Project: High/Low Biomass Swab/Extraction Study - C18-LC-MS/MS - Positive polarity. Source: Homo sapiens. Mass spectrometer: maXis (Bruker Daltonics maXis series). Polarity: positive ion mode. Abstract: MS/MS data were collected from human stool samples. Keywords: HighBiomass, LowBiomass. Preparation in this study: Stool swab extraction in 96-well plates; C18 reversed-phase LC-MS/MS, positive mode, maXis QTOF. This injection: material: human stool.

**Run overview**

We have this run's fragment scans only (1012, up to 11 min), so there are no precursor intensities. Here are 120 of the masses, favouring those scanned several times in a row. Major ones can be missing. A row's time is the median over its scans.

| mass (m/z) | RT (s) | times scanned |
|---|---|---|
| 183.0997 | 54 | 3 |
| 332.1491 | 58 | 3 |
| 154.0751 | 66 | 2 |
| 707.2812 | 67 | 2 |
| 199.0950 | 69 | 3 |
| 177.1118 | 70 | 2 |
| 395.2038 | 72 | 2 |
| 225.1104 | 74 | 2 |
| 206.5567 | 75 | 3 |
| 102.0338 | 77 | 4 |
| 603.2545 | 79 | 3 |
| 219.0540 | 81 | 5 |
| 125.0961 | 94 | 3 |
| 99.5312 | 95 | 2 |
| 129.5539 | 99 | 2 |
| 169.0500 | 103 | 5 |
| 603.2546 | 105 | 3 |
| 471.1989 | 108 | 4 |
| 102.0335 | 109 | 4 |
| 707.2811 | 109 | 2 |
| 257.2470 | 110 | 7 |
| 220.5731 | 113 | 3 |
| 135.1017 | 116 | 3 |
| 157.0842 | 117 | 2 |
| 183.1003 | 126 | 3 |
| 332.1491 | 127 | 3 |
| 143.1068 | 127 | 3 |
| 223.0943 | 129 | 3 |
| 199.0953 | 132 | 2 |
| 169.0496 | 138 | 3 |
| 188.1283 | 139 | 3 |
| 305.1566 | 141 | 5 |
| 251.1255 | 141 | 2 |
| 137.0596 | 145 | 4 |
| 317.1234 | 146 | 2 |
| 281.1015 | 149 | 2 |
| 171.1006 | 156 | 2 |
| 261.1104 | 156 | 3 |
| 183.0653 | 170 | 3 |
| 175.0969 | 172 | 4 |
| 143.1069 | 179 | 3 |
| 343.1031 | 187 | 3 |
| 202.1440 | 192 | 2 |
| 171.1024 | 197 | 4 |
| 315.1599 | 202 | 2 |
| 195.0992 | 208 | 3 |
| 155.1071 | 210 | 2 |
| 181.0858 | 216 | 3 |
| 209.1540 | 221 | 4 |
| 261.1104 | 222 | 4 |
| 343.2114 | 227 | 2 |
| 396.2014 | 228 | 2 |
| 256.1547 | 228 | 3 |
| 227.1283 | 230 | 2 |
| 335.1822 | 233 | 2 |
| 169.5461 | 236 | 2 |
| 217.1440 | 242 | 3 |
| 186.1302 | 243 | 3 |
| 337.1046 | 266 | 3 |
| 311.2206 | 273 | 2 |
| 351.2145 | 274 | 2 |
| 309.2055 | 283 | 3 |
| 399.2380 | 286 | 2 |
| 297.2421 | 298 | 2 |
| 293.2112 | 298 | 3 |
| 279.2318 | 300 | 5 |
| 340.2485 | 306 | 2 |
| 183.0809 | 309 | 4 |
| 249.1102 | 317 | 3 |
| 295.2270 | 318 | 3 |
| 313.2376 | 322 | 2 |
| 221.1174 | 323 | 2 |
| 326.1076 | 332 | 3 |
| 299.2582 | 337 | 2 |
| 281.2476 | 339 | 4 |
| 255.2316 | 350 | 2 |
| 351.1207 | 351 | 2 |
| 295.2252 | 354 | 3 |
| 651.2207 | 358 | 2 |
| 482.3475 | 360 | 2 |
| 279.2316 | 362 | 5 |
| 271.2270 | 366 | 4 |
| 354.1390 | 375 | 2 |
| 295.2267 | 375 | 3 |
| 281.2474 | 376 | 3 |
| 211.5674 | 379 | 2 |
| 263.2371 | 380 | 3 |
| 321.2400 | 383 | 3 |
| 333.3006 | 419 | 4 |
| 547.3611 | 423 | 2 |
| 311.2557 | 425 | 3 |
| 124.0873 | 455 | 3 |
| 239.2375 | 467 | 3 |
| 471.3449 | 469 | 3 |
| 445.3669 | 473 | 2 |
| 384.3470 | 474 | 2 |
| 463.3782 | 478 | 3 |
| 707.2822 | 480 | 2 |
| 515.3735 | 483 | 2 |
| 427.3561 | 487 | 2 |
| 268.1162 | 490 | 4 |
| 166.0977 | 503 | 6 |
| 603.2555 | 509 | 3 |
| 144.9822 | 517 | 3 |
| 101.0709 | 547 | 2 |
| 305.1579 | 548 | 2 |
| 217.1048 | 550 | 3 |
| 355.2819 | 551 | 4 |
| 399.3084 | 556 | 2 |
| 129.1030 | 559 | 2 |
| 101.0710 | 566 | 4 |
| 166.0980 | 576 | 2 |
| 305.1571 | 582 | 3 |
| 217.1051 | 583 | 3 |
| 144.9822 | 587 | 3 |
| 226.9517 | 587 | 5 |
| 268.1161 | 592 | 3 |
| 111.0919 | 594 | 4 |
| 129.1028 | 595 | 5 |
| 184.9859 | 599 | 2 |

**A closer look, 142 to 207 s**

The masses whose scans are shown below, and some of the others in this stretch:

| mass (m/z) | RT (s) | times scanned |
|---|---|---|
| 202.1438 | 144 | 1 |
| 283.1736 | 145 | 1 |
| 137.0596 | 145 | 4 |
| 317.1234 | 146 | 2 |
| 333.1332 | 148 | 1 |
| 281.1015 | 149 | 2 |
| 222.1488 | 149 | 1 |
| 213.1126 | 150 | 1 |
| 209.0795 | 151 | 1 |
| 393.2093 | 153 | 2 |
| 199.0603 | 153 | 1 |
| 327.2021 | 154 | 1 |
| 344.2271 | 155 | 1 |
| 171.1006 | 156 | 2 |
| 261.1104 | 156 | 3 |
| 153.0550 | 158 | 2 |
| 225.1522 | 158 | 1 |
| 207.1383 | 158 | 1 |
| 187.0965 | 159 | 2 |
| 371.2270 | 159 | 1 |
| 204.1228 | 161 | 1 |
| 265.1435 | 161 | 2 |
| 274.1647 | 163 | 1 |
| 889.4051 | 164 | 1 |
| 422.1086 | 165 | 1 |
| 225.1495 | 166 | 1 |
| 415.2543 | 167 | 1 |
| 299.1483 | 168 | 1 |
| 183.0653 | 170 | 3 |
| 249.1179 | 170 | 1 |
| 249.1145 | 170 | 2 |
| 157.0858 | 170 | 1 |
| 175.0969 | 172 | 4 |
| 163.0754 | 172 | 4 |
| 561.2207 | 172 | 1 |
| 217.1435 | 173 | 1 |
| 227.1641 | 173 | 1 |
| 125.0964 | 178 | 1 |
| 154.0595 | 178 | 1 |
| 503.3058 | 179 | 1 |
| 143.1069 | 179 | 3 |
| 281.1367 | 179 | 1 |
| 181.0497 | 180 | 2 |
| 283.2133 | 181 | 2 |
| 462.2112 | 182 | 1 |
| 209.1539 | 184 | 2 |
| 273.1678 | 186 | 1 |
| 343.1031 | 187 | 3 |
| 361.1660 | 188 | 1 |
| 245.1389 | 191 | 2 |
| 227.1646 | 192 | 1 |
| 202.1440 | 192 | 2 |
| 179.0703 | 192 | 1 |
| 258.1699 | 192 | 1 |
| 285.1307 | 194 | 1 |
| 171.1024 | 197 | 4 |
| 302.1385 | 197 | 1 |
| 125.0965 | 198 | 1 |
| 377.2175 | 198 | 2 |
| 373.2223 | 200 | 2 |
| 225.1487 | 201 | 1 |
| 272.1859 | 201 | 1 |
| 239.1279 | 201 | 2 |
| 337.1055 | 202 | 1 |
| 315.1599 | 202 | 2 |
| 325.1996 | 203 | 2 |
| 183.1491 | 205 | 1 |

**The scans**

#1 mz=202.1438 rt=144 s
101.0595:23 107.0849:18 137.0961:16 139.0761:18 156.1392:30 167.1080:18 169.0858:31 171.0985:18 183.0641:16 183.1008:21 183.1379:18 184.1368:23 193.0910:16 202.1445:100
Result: Tentative composition C10H20NO3+.

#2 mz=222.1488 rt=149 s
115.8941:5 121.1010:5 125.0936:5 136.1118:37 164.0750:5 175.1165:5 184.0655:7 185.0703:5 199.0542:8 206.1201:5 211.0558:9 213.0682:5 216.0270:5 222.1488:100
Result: Candidate ion formulas, none certain: C13H20NO2+ 0.10. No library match.

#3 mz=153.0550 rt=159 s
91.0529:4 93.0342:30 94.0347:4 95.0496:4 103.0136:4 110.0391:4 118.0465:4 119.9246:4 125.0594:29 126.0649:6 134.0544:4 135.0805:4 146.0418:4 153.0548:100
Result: The ion is C8H9O3+. (p = 0.99).
Structure candidates for C8H8O3 [M+H]+, most likely first: 5-methoxy-4-oxocyclohexa-1,5-diene-1-carbaldehyde, COC1=CC(C=O)=CCC1=O (0.09) | 4-methoxy-3-methylcyclohexa-3,5-diene-1,2-dione, COC1=C(C)C(=O)C(=O)C=C1 (0.07) | 3-(furan-3-yl)-2-methoxyprop-2-enal, COC(C=O)=Cc1ccoc1 (0.04) | none of these (0.80)
Peaks: 91.0529 C7H7+ (CH2O3 lost) | 93.0342 C6H5O+ (C2H4O2 lost) | 95.0496 C6H7O+ (C2H2O2 lost) | 125.0594 C7H9O2+ (CO lost) | 153.0548 precursor

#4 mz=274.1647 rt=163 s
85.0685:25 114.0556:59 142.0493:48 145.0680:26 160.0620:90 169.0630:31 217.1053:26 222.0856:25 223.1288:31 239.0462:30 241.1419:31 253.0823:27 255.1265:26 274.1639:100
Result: Low-mass fragments fit 114.0556 C5H8NO2+. No confident formula. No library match.

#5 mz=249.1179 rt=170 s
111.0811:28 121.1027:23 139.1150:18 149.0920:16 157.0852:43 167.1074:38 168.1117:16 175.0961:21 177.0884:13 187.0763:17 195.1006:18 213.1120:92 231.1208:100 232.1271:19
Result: Low-mass fragments fit 121.1027 C9H13+. No confident formula. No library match.

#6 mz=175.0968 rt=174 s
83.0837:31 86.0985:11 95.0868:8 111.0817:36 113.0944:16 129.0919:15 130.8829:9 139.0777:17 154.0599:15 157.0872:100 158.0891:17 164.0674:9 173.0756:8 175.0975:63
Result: C8H15O4+; most likely C8H14O4 as [M+H]+. No structure assigned. (p = 0.90).
Peaks: 95.0868 C7H11+ (CH4O4 lost) | 111.0817 C7H11O+ (CH2O2 + H2O lost) | 129.0919 C7H13O2+ (CH2O2 lost) | 157.0872 C8H13O3+ (H2O lost) | 175.0975 precursor

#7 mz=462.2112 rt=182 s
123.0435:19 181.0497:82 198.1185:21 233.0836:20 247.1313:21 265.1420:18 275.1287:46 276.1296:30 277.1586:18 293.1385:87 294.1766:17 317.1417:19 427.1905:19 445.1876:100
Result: No confident formula. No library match.

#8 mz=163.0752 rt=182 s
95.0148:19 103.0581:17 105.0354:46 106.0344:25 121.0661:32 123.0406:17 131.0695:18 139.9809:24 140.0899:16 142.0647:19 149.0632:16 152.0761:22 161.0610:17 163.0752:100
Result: Tentative composition C10H11O2+. Possibly formed in the source. Much of the strong signal is not assigned to this ion.

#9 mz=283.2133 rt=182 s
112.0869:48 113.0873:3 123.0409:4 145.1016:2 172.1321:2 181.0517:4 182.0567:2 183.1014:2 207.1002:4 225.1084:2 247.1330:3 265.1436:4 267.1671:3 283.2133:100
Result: Candidate ion formulas, none certain: C14H27N4O2+ 0.36. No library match.

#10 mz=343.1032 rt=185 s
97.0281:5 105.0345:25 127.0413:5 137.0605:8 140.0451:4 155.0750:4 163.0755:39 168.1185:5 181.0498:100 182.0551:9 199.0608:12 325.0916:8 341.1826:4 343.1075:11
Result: The ion is C15H19O9+. (p = 0.99).
Peaks: 97.0281 C5H5O2+ | 105.0345 C7H5O+ | 137.0605 C8H9O2+ | 163.0755 C10H11O2+ | 181.0498 C9H9O4+ | 199.0608 C9H11O5+ | 325.0916 C15H17O8+ (H2O lost)

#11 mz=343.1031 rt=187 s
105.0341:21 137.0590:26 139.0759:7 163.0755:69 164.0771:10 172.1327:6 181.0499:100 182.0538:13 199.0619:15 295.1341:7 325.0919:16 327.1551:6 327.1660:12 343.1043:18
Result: The ion is C15H19O9+. (p = 0.99).
Peaks: 105.0341 C7H5O+ | 137.0590 C8H9O2+ | 139.0759 C8H11O2+ | 163.0755 C10H11O2+ | 181.0499 C9H9O4+ | 199.0619 C9H11O5+ | 325.0919 C15H17O8+ (H2O lost) | 343.1043 precursor

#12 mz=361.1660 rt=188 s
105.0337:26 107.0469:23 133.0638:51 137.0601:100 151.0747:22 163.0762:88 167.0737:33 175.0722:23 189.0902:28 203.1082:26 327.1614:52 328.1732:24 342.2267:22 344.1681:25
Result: The ion is C20H25O6+. Much of the strong signal is not assigned to this ion.

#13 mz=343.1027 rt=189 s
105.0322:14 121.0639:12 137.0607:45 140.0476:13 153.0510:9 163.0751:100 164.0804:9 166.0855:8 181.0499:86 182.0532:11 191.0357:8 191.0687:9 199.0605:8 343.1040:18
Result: Tentative composition C15H19O9+. (p = 0.57).
Peaks: 105.0322 C7H5O+ | 121.0639 C8H9O+ | 137.0607 C8H9O2+ | 163.0751 C10H11O2+ | 181.0499 C9H9O4+ | 191.0357 C10H7O4+ | 191.0687 C11H11O3+ | 199.0605 C9H11O5+ | 343.1040 precursor

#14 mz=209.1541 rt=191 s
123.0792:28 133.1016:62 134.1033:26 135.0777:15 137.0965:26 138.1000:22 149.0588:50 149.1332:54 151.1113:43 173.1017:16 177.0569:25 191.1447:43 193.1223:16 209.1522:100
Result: The ion is C13H21O2+. (p = 0.99).
Structure candidates for C13H20O2 [M+H]+, most likely first: CC(=O)C=CC12OC1(C)CCCC2(C)C (0.23) | hydroxy-beta-ionone, CC(=O)C=CC1=C(C)CC(O)CC1(C)C (0.04) | none of these (0.73)
Peaks: 123.0792 C8H11O+ (C5H10O lost) | 133.1016 C10H13+ (C3H8O2 lost) | 137.0965 C9H13O+ (C4H8O lost) | 149.1332 C11H17+ (C2H4O2 lost) | 151.1113 C10H15O+ (C3H6O lost) | 191.1447 C13H19O+ (H2O lost) | 193.1223 C12H17O2+ (CH4 lost) | 209.1522 precursor

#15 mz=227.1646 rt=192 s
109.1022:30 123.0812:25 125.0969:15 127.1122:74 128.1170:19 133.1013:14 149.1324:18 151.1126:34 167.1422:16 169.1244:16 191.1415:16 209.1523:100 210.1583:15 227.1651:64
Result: The ion is C13H23O3+. (p = 1.00).
Peaks: 109.1022 C8H13+ | 123.0812 C8H11O+ | 125.0969 C8H13O+ | 127.1122 C8H15O+ | 133.1013 C10H13+ | 149.1324 C11H17+ (C2H6O3 lost) | 151.1126 C10H15O+ (C3H8O2 lost) | 167.1422 C11H19O+ (C2H4O2 lost) | 191.1415 C13H19O+ (2 H2O lost) | 209.1523 C13H21O2+ (H2O lost) | 227.1651 precursor

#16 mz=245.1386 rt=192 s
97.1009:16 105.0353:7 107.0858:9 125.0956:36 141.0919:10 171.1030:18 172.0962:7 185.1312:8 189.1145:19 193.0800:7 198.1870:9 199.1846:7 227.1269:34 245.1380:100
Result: Tentative composition C12H21O5+.

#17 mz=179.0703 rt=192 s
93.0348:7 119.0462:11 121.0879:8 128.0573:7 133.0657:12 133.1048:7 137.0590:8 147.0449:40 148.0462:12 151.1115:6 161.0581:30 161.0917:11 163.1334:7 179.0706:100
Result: Tentatively Coniferyl aldehyde, COc1cc(C=CC=O)ccc1O or a related isomer (C10H10O3, [M+H]+).

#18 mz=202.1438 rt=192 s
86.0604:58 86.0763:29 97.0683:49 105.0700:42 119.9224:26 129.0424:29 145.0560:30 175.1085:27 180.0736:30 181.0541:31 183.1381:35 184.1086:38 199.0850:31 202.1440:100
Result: Tentative composition C10H20NO3+. Much of the strong signal is not assigned to this ion.

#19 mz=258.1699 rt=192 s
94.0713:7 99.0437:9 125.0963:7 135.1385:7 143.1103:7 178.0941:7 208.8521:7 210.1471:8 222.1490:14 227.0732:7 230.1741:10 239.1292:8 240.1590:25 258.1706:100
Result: Tentative composition C13H24NO4+.

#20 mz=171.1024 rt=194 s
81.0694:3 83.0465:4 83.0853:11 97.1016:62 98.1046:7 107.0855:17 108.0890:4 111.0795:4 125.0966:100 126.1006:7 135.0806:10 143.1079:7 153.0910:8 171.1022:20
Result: The ion is C9H15O3+. (p = 0.98).
Peaks: 83.0853 C6H11+ (C3H4O3 lost) | 97.1016 C7H13+ (C2H2O3 lost) | 107.0855 C8H11+ (CH2O2 + H2O lost) | 111.0795 C7H11O+ (C2H4O2 lost) | 125.0966 C8H13O+ (CH2O2 lost) | 135.0806 C9H11O+ (2 H2O lost) | 143.1079 C8H15O2+ (CO lost) | 153.0910 C9H13O2+ (H2O lost) | 171.1022 precursor

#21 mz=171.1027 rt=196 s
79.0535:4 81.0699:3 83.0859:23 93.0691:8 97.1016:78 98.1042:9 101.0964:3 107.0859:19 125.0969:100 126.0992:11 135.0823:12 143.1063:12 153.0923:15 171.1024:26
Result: The ion is C9H15O3+. (p = 0.98).
Peaks: 79.0535 C6H7+ (C3H8O3 lost) | 83.0859 C6H11+ (C3H4O3 lost) | 93.0691 C7H9+ (C2H6O3 lost) | 97.1016 C7H13+ (C2H2O3 lost) | 107.0859 C8H11+ (CH2O2 + H2O lost) | 125.0969 C8H13O+ (CH2O2 lost) | 143.1063 C8H15O2+ (CO lost) | 153.0923 C9H13O2+ (H2O lost) | 171.1024 precursor

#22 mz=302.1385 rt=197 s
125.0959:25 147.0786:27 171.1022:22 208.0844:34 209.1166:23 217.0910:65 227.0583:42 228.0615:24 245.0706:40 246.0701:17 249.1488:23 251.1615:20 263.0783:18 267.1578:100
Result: Tentative composition C17H20NO4+. Much of the strong signal is not assigned to this ion.

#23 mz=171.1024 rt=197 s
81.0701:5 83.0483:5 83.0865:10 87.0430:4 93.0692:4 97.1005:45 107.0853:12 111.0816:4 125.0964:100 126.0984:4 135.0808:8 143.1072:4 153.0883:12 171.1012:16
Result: The ion is C9H15O3+. (p = 0.98).
Peaks: 81.0701 C6H9+ (C3H6O3 lost) | 83.0483 C5H7O+ (C4H8O2 lost) | 83.0865 C6H11+ (C3H4O3 lost) | 87.0430 C4H7O2+ (C5H8O lost) | 93.0692 C7H9+ (C2H6O3 lost) | 97.1005 C7H13+ (C2H2O3 lost) | 107.0853 C8H11+ (CH2O2 + H2O lost) | 111.0816 C7H11O+ (C2H4O2 lost) | 125.0964 C8H13O+ (CH2O2 lost) | 135.0808 C9H11O+ (2 H2O lost) | 143.1072 C8H15O2+ (CO lost) | 171.1012 precursor

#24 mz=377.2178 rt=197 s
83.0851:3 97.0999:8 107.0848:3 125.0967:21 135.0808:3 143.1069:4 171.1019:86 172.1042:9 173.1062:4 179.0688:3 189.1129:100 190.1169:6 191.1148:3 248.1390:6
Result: The ion is C18H33O8+. (p = 1.00). Likely class: Fatty Acyls.
Peaks: 97.0999 C7H13+ | 125.0967 C8H13O+ | 143.1069 C8H15O2+ | 171.1019 C9H15O3+ | 189.1129 C9H17O4+

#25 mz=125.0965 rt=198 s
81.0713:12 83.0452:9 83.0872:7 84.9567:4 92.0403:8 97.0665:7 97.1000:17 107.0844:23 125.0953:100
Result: Tentative composition C8H13O+. A better scan would help confirm this. (p = 0.90).
Structure candidates for C8H12O [M+H]+, most likely first: 2,4-dimethylhexa-1,4-dien-3-one, C=C(C)C(=O)C(C)=CC (0.07) | 2,6-Octadienal, CC=CCCC=CC=O (0.03) | none of these (0.90)
Peaks: 81.0713 C6H9+ (C2H4O lost) | 97.1000 C7H13+ (CO lost) | 107.0844 C8H11+ (H2O lost) | 125.0953 precursor

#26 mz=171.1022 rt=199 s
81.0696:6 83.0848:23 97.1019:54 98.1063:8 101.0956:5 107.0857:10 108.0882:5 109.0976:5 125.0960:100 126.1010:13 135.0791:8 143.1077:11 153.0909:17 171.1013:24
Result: The ion is C9H15O3+. (p = 1.00).
Peaks: 81.0696 C6H9+ (C3H6O3 lost) | 83.0848 C6H11+ (C3H4O3 lost) | 97.1019 C7H13+ (C2H2O3 lost) | 101.0956 C6H13O+ (C3H2O2 lost) | 107.0857 C8H11+ (CH2O2 + H2O lost) | 125.0960 C8H13O+ (CH2O2 lost) | 135.0791 C9H11O+ (2 H2O lost) | 143.1077 C8H15O2+ (CO lost) | 153.0909 C9H13O2+ (H2O lost) | 171.1013 precursor

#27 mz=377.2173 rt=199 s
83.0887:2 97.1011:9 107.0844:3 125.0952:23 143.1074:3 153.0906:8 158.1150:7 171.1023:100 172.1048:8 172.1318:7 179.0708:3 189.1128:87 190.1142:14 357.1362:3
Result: The ion is C18H33O8+. (p = 1.00). Likely class: Fatty Acyls.
Peaks: 97.1011 C7H13+ | 125.0952 C8H13O+ | 153.0906 C9H13O2+ | 171.1023 C9H15O3+ | 189.1128 C9H17O4+

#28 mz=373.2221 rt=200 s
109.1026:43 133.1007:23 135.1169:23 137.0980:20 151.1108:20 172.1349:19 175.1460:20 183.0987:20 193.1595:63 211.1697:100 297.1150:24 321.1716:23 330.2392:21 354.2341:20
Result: C19H33O7+; most likely C19H32O7 as [M+H]+. No structure assigned. Much of the strong signal is not assigned to this ion.

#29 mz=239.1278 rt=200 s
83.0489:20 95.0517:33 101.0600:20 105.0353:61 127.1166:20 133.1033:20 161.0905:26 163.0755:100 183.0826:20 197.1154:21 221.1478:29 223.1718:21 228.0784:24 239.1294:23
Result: Tentative composition C13H19O4+. Much of the strong signal is not assigned to this ion.

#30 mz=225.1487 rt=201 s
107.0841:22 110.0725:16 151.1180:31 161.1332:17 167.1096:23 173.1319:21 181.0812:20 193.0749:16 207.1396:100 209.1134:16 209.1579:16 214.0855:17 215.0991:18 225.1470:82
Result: Tentative composition C13H21O3+.

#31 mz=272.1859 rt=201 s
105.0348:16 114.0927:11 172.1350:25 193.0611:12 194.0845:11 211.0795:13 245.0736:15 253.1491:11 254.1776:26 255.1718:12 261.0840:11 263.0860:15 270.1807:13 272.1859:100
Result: Tentative composition C14H26NO4+.

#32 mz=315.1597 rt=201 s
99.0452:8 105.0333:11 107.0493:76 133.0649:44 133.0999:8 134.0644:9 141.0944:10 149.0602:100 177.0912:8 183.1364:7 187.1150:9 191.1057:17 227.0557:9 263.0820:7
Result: Likely Platyphyllonol, O=C(CCc1ccc(O)cc1)CC(O)CCc1ccc(O)cc1 or a close isomer (C19H22O4, [M+H]+). (p = 0.78). Likely class: Diarylheptanoids.
Structure candidates for C19H22O4 [M+H]+, most likely first: Platyphyllonol, O=C(CCc1ccc(O)cc1)CC(O)CCc1ccc(O)cc1 (0.34) | none of these (0.66)
Peaks: 99.0452 C5H7O2+ | 105.0333 C7H5O+ | 107.0493 C7H7O+ | 133.0649 C9H9O+ | 133.0999 C10H13+ | 149.0602 C9H9O2+ | 177.0912 C11H13O2+ | 183.1364 C11H19O2+ | 191.1057 C12H15O2+

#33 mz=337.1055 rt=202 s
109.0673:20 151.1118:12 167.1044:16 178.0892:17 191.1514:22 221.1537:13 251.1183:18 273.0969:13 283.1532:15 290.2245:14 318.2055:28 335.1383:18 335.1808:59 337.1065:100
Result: Tentative composition C18H18NaO5+. A better scan would help confirm this. Much of the strong signal is not assigned to this ion.

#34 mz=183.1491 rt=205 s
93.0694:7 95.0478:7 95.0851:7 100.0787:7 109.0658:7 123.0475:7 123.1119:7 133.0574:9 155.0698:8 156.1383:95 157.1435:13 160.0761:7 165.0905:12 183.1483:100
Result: C10H19N2O+; most likely C10H18N2O as [M+H]+. No structure assigned. A better scan would help confirm this. (p = 0.89).
Peaks: 93.0694 C7H9+ (C3H10N2O lost) | 95.0478 C6H7O+ (C4H12N2 lost) | 95.0851 C7H11+ (C3H8N2O lost) | 109.0658 C7H9O+ (C3H10N2 lost) | 156.1383 C9H18NO+ (HCN lost) | 183.1483 precursor

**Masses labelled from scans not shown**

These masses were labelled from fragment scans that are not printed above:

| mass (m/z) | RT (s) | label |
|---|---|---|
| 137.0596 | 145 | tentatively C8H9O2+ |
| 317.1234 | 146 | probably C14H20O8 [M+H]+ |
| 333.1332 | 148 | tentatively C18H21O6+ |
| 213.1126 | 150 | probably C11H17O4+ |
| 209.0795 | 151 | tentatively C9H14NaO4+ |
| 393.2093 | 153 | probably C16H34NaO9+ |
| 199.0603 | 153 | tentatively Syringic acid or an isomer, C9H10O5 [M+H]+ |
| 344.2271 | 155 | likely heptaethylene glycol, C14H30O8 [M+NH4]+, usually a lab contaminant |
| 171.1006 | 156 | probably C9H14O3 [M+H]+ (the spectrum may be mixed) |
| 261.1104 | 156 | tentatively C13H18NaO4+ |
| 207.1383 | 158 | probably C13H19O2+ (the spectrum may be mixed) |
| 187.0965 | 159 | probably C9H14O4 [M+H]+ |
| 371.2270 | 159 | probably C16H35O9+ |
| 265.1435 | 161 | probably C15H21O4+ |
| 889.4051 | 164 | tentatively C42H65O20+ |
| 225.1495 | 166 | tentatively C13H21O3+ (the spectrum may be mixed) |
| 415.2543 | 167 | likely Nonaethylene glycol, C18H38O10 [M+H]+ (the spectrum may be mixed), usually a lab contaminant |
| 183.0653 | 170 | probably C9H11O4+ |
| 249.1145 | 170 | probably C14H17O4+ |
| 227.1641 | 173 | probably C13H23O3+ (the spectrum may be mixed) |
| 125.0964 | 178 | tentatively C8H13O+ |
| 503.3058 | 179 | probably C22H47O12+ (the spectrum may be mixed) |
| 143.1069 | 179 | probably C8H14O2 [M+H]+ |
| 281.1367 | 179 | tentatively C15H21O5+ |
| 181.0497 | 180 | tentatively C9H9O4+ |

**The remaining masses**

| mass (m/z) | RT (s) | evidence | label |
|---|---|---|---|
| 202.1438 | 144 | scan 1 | tentatively C10H20NO3+ |
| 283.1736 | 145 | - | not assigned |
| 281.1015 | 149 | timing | probably [M+H-2H2O]+ of the molecule that gives 317.1234 (C14H20O8) |
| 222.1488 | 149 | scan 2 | not assigned |
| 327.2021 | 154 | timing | probably [M+H]+ of the molecule that gives 344.2271 (likely heptaethylene glycol), usually a lab contaminant |
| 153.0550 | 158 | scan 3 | C8H9O3+ |
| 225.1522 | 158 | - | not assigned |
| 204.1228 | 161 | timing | probably [M+NH4]+ of the molecule that gives 187.0965 (C9H14O4) |
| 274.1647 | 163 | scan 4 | not assigned |
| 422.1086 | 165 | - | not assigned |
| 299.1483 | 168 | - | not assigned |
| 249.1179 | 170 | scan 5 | not assigned |
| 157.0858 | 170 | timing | probably [M+H-H2O]+ of the molecule that gives 175.0969 (C8H14O4) |
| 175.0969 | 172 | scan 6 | probably C8H14O4 [M+H]+ |
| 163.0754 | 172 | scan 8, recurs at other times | tentatively C10H11O2+ (the spectrum may be mixed) (perhaps background, or a peak's tail) |
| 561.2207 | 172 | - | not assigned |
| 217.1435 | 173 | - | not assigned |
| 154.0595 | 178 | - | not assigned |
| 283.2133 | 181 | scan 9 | not assigned |
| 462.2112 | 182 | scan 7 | not assigned |
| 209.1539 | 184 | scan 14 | C13H21O2+ |
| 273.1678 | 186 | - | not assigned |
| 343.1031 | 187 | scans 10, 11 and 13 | C15H19O9+ |
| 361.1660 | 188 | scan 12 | probably C20H25O6+ (the spectrum may be mixed) |
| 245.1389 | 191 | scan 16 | tentatively C12H21O5+ |
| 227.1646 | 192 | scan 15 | C13H23O3+ |
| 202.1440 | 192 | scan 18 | tentatively C10H20NO3+ (the spectrum may be mixed) |
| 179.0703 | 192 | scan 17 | tentatively Coniferyl aldehyde or an isomer, C10H10O3 [M+H]+ |
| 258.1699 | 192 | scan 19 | tentatively C13H24NO4+ |
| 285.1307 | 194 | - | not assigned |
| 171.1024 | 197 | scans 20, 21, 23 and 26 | C9H15O3+ |
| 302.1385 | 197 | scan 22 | tentatively C17H20NO4+ (the spectrum may be mixed) |
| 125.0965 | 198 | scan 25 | tentatively C8H13O+ |
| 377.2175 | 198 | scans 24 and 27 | C18H33O8+ |
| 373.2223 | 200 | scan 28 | probably C19H32O7 [M+H]+ (the spectrum may be mixed) |
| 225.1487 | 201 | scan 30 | tentatively C13H21O3+ |
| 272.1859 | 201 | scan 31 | tentatively C14H26NO4+ |
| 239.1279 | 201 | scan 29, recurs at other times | tentatively C13H19O4+ (the spectrum may be mixed) (perhaps background, or a peak's tail) |
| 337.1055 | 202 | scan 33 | tentatively C18H18NaO5+ (the spectrum may be mixed) |
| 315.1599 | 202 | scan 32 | likely Platyphyllonol or an isomer, C19H22O4 [M+H]+ |
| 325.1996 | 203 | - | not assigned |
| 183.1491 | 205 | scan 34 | probably C10H18N2O [M+H]+ |

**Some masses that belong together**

- At 146 s, 2 masses probably come from one molecule, C14H20O8: 317.1234 [M+H]+ and 281.1015 [M+H-2H2O]+.
- At 155 s, 2 masses probably come from one molecule, likely heptaethylene glycol (C14H30O8), usually a lab contaminant: 344.2271 [M+NH4]+ and 327.2021 [M+H]+.
- At 159 s, 2 masses probably come from one molecule, C9H14O4: 187.0965 [M+H]+ and 204.1228 [M+NH4]+.
- At 172 s, 2 masses probably come from one molecule, C8H14O4: 175.0969 [M+H]+ and 157.0858 [M+H-H2O]+.